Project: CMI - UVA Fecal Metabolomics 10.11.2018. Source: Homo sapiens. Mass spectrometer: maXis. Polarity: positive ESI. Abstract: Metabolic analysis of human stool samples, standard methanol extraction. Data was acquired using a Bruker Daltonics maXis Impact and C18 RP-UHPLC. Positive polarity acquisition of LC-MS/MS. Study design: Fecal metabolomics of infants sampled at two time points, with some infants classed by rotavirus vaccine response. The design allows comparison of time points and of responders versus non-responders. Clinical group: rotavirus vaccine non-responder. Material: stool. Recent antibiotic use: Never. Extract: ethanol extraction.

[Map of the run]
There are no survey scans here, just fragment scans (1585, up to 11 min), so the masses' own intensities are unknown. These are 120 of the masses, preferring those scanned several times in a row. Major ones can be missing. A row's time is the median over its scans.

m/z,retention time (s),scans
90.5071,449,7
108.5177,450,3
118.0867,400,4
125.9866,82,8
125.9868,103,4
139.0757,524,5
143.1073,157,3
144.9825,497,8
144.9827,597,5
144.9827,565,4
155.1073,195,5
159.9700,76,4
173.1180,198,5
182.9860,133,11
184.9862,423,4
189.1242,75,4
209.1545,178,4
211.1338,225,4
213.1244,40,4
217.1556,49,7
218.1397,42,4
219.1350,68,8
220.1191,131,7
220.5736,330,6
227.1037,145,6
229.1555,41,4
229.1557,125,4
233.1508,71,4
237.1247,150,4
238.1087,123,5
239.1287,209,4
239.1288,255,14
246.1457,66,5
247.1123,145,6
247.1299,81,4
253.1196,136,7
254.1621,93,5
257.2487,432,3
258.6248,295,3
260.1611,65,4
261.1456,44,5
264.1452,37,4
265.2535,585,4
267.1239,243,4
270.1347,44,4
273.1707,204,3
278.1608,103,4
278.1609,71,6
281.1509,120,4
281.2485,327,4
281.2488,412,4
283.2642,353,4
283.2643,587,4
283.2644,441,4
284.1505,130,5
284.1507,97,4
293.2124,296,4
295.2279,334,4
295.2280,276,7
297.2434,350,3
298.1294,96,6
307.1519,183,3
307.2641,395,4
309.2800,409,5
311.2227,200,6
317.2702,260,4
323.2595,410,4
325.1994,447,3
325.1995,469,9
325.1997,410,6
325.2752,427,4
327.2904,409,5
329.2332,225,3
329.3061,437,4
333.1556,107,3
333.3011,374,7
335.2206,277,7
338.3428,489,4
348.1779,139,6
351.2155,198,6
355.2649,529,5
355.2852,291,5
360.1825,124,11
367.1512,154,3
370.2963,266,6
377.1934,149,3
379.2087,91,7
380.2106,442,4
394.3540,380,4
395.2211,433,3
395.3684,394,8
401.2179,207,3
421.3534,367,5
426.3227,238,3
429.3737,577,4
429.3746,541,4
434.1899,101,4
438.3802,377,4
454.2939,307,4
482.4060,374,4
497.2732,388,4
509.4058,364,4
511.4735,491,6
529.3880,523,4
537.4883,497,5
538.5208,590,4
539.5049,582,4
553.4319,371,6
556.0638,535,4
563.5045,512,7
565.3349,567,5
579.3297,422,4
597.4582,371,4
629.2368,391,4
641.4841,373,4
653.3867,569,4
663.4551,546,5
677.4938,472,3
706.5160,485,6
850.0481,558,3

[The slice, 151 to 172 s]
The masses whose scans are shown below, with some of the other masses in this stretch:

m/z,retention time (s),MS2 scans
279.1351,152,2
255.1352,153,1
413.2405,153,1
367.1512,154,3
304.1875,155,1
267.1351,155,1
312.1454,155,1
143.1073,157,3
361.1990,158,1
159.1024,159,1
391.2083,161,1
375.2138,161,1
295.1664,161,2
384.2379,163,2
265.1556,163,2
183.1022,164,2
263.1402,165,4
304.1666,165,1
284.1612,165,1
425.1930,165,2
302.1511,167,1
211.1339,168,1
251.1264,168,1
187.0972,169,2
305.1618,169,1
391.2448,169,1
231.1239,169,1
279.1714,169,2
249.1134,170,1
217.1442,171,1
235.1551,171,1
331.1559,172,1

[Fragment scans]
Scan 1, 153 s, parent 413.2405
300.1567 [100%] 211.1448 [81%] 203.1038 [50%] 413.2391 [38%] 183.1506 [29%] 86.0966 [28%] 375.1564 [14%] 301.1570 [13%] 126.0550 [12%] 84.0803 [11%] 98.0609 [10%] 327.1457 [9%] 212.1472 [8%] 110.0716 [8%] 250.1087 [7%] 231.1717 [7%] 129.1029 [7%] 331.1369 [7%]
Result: C19H33N4O6+; most likely C19H32N4O6 as [M+H]+. No structure assigned. (p = 0.94). Likely class: Polypeptides.
Assigned peaks: 84.0803 C5H10N+; 86.0966 C5H12N+; 98.0609 C5H8NO+; 110.0716 C5H8N3+; 126.0550 C6H8NO2+; 129.1029 C6H13N2O+; 183.1506 C10H19N2O+; 203.1038 C8H15N2O4+; 211.1448 C11H19N2O2+; 231.1717 C11H23N2O3+; 250.1087 C13H16NO4+; 300.1567 C13H22N3O5+; 301.1570 C17H21N2O3+; 413.2391 C19H33N4O6+ precursor

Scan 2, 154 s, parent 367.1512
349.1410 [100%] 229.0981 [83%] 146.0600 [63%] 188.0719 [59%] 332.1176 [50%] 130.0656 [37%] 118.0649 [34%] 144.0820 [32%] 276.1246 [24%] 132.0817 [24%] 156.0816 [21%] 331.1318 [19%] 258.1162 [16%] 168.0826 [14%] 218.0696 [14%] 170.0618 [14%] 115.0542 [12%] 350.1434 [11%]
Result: Likely 1-beta-D-Glucopyranosyl-L-tryptophan, NC(Cc1cn(C2OC(CO)C(O)C(O)C2O)c2ccccc12)C(=O)O or a close isomer (C17H22N2O7, [M+H]+). (p = 0.83).
Assigned peaks: 115.0542 C9H7+; 118.0649 C8H8N+; 130.0656 C9H8N+; 132.0817 C9H10N+; 144.0820 C10H10N+; 146.0600 C9H8NO+; 156.0816 C11H10N+; 188.0719 C11H10NO2+; 218.0696 C11H10N2O3+•; 229.0981 C13H13N2O2+; 276.1246 C15H18NO4+; 349.1410 C17H21N2O6+

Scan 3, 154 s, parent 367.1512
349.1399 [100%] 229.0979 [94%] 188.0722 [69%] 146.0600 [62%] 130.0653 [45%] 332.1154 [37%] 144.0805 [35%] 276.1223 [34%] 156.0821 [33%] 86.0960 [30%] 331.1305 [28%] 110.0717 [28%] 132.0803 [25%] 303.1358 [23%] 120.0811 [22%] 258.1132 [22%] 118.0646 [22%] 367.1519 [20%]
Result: Likely 1-beta-D-Glucopyranosyl-L-tryptophan, NC(Cc1cn(C2OC(CO)C(O)C(O)C2O)c2ccccc12)C(=O)O or a close isomer (C17H22N2O7, [M+H]+). (p = 0.83).
Assigned peaks: 86.0960 C5H12N+; 118.0646 C8H8N+; 120.0811 C8H10N+; 130.0653 C9H8N+; 132.0803 C9H10N+; 144.0805 C10H10N+; 146.0600 C9H8NO+; 156.0821 C11H10N+; 229.0979 C13H13N2O2+; 258.1132 C15H16NO3+; 276.1223 C15H18NO4+; 303.1358 C16H19N2O4+; 331.1305 C17H19N2O5+; 349.1399 C17H21N2O6+; 367.1519 C17H23N2O7+ precursor

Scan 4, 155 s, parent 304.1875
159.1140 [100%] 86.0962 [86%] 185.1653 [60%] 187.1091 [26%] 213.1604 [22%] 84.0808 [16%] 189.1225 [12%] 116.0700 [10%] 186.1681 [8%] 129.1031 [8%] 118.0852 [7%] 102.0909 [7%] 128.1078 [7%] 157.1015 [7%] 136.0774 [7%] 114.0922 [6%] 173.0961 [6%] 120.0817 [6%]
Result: C13H26N3O5+; most likely C13H25N3O5 as [M+H]+. No structure assigned. (p = 0.78).
Assigned peaks: 84.0808 C5H10N+; 86.0962 C5H12N+; 102.0909 C5H12NO+; 114.0922 C6H12NO+; 116.0700 C5H10NO2+; 120.0817 C8H10N+; 128.1078 C7H14NO+; 129.1031 C6H13N2O+; 157.1015 C12H13+; 159.1140 C7H15N2O2+; 173.0961 C12H13O+; 185.1653 C10H21N2O+; 187.1091 C8H15N2O3+; 213.1604 C11H21N2O2+

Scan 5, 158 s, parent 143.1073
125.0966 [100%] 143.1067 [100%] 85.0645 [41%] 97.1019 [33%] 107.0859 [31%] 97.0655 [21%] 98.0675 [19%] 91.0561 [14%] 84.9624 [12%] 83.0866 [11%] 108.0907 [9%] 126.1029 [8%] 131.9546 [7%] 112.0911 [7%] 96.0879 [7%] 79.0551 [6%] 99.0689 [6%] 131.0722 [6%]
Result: Ion formula C8H15O2+; adduct and structure open. This scan alone may not settle the call. (p = 0.98).
Assigned peaks: 79.0551 C6H7+; 83.0866 C6H11+; 85.0645 C5H9O+; 97.0655 C6H9O+; 97.1019 C7H13+; 107.0859 C8H11+; 125.0966 C8H13O+; 143.1067 C8H15O2+ precursor

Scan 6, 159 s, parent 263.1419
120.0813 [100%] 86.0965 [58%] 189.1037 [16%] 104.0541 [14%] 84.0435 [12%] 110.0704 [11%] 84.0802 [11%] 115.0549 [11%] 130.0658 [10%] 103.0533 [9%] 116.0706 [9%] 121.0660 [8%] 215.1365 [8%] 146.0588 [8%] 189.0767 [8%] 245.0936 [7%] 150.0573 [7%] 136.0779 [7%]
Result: Low-mass fragments fit 116.0706 C5H10NO2+, 115.0549 C9H7+, 86.0965 C5H12N+. Often a marker: 86.0965 (leucine or isoleucine immonium); isomers are possible. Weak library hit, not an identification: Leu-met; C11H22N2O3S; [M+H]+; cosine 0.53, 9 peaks.

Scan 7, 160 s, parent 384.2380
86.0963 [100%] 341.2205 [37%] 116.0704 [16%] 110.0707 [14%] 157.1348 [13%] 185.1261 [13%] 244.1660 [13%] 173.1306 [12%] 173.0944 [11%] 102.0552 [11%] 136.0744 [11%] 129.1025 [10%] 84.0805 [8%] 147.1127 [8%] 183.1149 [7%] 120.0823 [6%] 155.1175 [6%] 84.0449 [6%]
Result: Low-mass fragments fit 157.1348 C8H17N2O+, 147.1127 C6H15N2O2+, 129.1025 C6H13N2O+, 116.0704 C5H10NO2+, 102.0552 C4H8NO2+, 86.0963 C5H12N+, 84.0805 C5H10N+, 84.0449 C4H6NO+. Often a marker: 86.0963 (leucine or isoleucine immonium); isomers are possible.

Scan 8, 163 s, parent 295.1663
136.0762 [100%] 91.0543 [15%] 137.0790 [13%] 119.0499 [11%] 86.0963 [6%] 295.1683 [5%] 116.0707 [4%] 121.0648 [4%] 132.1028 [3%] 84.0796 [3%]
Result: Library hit: H-Tyr-Leu-OH; C15H22N2O4; [M+H]+; CC(C)CC(NC(=O)C(N)Cc1ccc(O)cc1)C(=O)O. The spectrum does not separate it from H-Tyr-Ile-OH (CCC(C)C(NC(=O)C(N)Cc1ccc(O)cc1)C(=O)O).
Assigned peaks: 86.0963 C5H12N+; 91.0543 C7H7+; 119.0499 C8H7O+; 121.0648 C8H9O+; 132.1028 C6H14NO2+; 136.0762 C8H10NO+; 295.1683 C15H23N2O4+ precursor

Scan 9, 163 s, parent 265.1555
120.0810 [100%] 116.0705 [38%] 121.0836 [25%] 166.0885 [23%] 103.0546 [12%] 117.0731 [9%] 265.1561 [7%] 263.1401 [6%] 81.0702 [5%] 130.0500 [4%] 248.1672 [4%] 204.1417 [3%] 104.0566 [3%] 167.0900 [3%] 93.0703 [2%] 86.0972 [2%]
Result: C14H21N2O3+; most likely C14H20N2O3 as [M+H]+. No structure assigned. (p = 0.95). Likely class: Carboxylic acids and derivatives.
Assigned peaks: 81.0702 C6H9+; 103.0546 C8H7+; 116.0705 C5H10NO2+; 120.0810 C8H10N+; 130.0500 C5H8NO3+; 265.1561 C14H21N2O3+ precursor

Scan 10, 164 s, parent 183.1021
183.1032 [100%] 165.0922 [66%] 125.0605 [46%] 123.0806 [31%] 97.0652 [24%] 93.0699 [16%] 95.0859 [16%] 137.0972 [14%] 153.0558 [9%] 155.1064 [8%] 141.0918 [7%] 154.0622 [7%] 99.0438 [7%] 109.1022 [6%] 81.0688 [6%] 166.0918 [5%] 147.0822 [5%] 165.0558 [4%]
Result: Ion formula C10H15O3+; adduct and structure open. (p = 1.00).
Assigned peaks: 93.0699 C7H9+; 95.0859 C7H11+; 97.0652 C6H9O+; 99.0438 C5H7O2+; 109.1022 C8H13+; 123.0806 C8H11O+; 125.0605 C7H9O2+; 137.0972 C9H13O+; 141.0918 C8H13O2+; 153.0558 C8H9O3+; 154.0622 C8H10O3+•; 155.1064 C9H15O2+; 165.0922 C10H13O2+; 183.1032 C10H15O3+ precursor

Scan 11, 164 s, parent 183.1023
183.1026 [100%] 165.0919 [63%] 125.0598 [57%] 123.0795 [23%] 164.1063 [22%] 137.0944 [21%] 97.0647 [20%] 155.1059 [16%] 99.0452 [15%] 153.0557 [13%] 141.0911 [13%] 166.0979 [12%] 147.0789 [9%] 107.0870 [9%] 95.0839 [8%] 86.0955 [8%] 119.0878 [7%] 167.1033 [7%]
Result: Precursor loses H2O to 165.0919, C2H2O to 141.0911. Low-mass fragments fit 165.0919 C10H13O2+, 153.0557 C8H9O3+.

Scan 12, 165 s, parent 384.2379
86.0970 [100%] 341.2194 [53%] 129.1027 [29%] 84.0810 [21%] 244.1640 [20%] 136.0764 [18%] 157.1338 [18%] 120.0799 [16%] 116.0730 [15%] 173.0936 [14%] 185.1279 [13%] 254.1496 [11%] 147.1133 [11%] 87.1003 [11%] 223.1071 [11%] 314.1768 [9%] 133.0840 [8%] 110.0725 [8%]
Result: Low-mass fragments fit 147.1133 C6H15N2O2+, 136.0764 C8H10NO+, 129.1027 C6H13N2O+, 86.0970 C5H12N+, 84.0810 C5H10N+. Often a marker: 136.0764 (tyrosine immonium), 86.0970 (leucine or isoleucine immonium), 84.0810 (lysine or pipecolate immonium); isomers are possible.

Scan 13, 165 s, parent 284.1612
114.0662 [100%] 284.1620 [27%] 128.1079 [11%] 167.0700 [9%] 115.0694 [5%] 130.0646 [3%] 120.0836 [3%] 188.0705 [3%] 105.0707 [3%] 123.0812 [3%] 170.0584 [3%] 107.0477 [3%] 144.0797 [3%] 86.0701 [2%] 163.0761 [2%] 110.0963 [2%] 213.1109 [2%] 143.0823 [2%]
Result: Formula C13H21N3O4 ([M+H]+), rings plus double bonds: 5. No structure assigned.
Assigned peaks: 114.0662 C4H8N3O+; 128.1079 C7H14NO+; 167.0700 C9H11O3+; 284.1620 C13H22N3O4+ precursor

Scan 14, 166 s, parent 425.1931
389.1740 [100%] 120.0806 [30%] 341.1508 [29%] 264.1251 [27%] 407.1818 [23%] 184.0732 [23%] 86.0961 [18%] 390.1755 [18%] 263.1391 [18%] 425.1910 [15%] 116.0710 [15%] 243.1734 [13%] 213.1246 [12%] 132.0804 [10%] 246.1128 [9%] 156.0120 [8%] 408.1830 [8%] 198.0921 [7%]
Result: C20H29N2O8+; most likely C20H28N2O8 as [M+H]+. No structure assigned. (p = 0.95). Likely class: Carboxylic acids and derivatives.
Candidates for C20H28N2O8 [M+H]+, with the chance of each: O=C(CNC(Cc1ccccc1)C(=O)N1CCCC1C(=O)O)C(O)C(O)C(O)CO (in silico): 0.11; O=C(O)C1CCCN1C(=O)C(Cc1ccccc1)NCC1(O)OC(CO)C(O)C1O (in silico): 0.04; none of these: 0.85
Assigned peaks: 86.0961 C5H12N+; 116.0710 C5H10NO2+; 120.0806 C8H10N+; 132.0804 C9H10N+; 198.0921 C13H12NO+; 213.1246 C10H17N2O3+; 246.1128 C14H16NO3+; 263.1391 C14H19N2O3+; 264.1251 C17H16N2O+•; 341.1508 C19H21N2O4+; 407.1818 C20H27N2O7+; 425.1910 C20H29N2O8+ precursor

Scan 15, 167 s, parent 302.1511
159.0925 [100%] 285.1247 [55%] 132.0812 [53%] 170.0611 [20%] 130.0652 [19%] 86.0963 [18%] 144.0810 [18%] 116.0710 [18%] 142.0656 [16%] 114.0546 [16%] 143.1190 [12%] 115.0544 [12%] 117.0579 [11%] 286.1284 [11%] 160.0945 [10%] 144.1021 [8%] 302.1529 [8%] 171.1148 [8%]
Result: Likely trp-pro, NC(Cc1c[nH]c2ccccc12)C(=O)N1CCCC1C(=O)O or a close isomer (C16H19N3O3, [M+H]+). (p = 0.89). Likely class: Carboxylic acids and derivatives.
Assigned peaks: 86.0963 C5H12N+; 114.0546 C5H8NO2+; 115.0544 C9H7+; 116.0710 C5H10NO2+; 117.0579 C8H7N+•; 130.0652 C9H8N+; 132.0812 C9H10N+; 142.0656 C10H8N+; 143.1190 C7H15N2O+; 144.0810 C10H10N+; 144.1021 C7H14NO2+; 159.0925 C10H11N2+; 170.0611 C11H8NO+; 285.1247 C16H17N2O3+; 302.1529 C16H20N3O3+ precursor

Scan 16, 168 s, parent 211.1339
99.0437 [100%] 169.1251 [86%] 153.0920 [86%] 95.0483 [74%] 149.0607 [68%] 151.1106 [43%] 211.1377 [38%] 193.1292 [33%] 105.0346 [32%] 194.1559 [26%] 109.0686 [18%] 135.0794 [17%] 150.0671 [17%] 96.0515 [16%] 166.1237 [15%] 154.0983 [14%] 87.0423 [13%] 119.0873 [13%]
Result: Ion formula C12H19O3+; adduct and structure open. This scan alone may not settle the call.

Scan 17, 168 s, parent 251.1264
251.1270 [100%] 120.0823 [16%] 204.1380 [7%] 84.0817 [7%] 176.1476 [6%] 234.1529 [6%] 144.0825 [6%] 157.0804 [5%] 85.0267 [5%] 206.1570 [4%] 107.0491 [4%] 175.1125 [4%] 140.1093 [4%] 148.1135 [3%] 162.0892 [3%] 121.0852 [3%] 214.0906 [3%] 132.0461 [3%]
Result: Low-mass fragments fit 84.0817 C5H10N+. Often a marker: 84.0817 (lysine or pipecolate immonium); isomers are possible.

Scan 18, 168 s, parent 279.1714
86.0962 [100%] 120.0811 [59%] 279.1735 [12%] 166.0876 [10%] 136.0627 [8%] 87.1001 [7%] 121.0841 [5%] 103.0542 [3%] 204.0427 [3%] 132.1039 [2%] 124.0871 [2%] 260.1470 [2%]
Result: [M+H]+ of C15H22N2O3; a weak lead is H-Leu-Phe-OH, CC(C)CC(N)C(=O)NC(Cc1ccccc1)C(=O)O or something close to it. (p = 0.52). Likely class: Carboxylic acids and derivatives.
Assigned peaks: 86.0962 C5H12N+; 120.0811 C8H10N+; 166.0876 C9H12NO2+; 279.1735 C15H23N2O3+ precursor

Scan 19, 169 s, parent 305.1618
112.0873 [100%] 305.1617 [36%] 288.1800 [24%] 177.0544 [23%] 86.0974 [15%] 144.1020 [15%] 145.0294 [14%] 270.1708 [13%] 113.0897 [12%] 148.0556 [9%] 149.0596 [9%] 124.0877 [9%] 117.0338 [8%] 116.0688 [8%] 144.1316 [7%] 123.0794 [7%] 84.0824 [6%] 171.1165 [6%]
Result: Low-mass fragments fit 171.1165 C13H15+, 112.0873 C5H10N3+, 86.0974 C5H12N+. Ranked ion formulas (unconfirmed): C15H21N4O3+, score 0.38.

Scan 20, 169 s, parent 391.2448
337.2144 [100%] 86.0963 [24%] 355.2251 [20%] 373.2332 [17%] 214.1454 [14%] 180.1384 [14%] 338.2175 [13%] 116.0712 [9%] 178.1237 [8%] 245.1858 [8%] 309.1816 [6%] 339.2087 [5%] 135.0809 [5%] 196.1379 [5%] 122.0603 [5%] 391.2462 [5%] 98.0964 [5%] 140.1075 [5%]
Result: C18H35N2O7+; most likely C18H34N2O7 as [M+H]+. No structure assigned. (p = 0.91). Likely class: Carboxylic acids and derivatives.
Assigned peaks: 86.0963 C5H12N+; 98.0964 C6H12N+; 116.0712 C5H10NO2+; 122.0603 C7H8NO+; 135.0809 C9H11O+; 140.1075 C8H14NO+; 178.1237 C11H16NO+; 180.1384 C11H18NO+; 214.1454 C11H20NO3+; 245.1858 C12H25N2O3+; 309.1816 C16H25N2O4+; 337.2144 C18H29N2O4+; 355.2251 C18H31N2O5+; 373.2332 C18H33N2O6+; 391.2462 C18H35N2O7+ precursor

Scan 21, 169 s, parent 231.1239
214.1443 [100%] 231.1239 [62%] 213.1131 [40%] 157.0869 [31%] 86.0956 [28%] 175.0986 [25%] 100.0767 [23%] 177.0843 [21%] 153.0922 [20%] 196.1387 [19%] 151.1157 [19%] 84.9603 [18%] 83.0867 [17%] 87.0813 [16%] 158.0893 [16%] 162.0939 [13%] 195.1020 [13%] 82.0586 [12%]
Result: Precursor loses H2O to 213.1131, 2 H2O to 195.1020. Low-mass fragments fit 157.0869 C8H13O3+, 100.0767 C5H10NO+, 87.0813 C5H11O+.

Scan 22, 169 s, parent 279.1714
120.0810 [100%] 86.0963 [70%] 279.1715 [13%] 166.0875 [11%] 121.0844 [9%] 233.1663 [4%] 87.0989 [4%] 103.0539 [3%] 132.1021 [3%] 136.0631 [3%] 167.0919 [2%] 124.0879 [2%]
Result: [M+H]+ of C15H22N2O3; a weak lead is H-Phe-Leu-OH, CC(C)CC(NC(=O)C(N)Cc1ccccc1)C(=O)O or something close to it. (p = 0.55). Likely class: Carboxylic acids and derivatives.
Assigned peaks: 86.0963 C5H12N+; 120.0810 C8H10N+; 166.0875 C9H12NO2+; 279.1715 C15H23N2O3+ precursor

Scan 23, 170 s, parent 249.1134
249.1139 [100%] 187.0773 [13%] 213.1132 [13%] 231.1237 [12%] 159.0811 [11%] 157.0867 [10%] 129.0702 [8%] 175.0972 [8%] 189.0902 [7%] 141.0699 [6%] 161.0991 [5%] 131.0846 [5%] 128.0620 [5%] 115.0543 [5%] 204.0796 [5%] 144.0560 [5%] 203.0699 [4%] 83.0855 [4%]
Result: Low-mass fragments fit 157.0867 C8H13O3+, 144.0560 C8H6N3+, 141.0699 C11H9+, 129.0702 C10H9+, 115.0543 C9H7+, 83.0855 C6H11+.

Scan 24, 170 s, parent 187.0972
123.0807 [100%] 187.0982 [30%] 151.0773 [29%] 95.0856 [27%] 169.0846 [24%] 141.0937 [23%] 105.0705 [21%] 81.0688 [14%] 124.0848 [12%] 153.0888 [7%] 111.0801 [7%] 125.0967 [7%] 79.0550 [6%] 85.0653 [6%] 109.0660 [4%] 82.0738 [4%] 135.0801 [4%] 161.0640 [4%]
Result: C9H15O4+; most likely C9H14O4 as [M+H]+. No structure assigned. This scan alone may not settle the call. (p = 0.84).
Assigned peaks: 79.0550 C6H7+; 85.0653 C5H9O+; 95.0856 C7H11+; 105.0705 C8H9+; 109.0660 C7H9O+; 111.0801 C7H11O+; 123.0807 C8H11O+; 125.0967 C8H13O+; 187.0982 C9H15O4+ precursor

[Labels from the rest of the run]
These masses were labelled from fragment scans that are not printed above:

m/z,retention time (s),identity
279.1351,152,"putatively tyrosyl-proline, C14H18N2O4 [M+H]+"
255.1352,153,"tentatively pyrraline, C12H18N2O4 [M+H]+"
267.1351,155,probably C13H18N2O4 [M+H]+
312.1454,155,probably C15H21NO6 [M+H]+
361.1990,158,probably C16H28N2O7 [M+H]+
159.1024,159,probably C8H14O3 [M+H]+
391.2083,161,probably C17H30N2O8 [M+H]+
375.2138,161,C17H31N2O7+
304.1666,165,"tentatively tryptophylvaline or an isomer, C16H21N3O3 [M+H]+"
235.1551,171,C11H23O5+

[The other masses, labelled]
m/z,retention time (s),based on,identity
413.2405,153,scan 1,probably C19H32N4O6 [M+H]+
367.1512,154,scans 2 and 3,"likely 1-beta-D-Glucopyranosyl-L-tryptophan or an isomer, C17H22N2O7 [M+H]+"
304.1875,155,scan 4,probably C13H25N3O5 [M+H]+
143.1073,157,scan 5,probably C8H15O2+
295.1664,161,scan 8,"putatively H-Tyr-Leu-OH or an isomer, C15H22N2O4 [M+H]+"
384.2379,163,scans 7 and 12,no label
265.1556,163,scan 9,probably C14H20N2O3 [M+H]+
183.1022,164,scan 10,C10H15O3+
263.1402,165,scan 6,no label
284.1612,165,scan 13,probably C13H21N3O4 [M+H]+
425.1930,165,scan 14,probably C20H28N2O8 [M+H]+
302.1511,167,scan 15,"likely trp-pro or an isomer, C16H19N3O3 [M+H]+"
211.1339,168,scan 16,probably C12H19O3+
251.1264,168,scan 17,no label
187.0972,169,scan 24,probably C9H14O4 [M+H]+
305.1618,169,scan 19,no label
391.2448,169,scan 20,probably C18H34N2O7 [M+H]+
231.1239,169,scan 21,no label
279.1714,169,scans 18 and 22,"tentatively H-Leu-Phe-OH or an isomer, C15H22N2O3 [M+H]+"
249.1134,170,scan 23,no label
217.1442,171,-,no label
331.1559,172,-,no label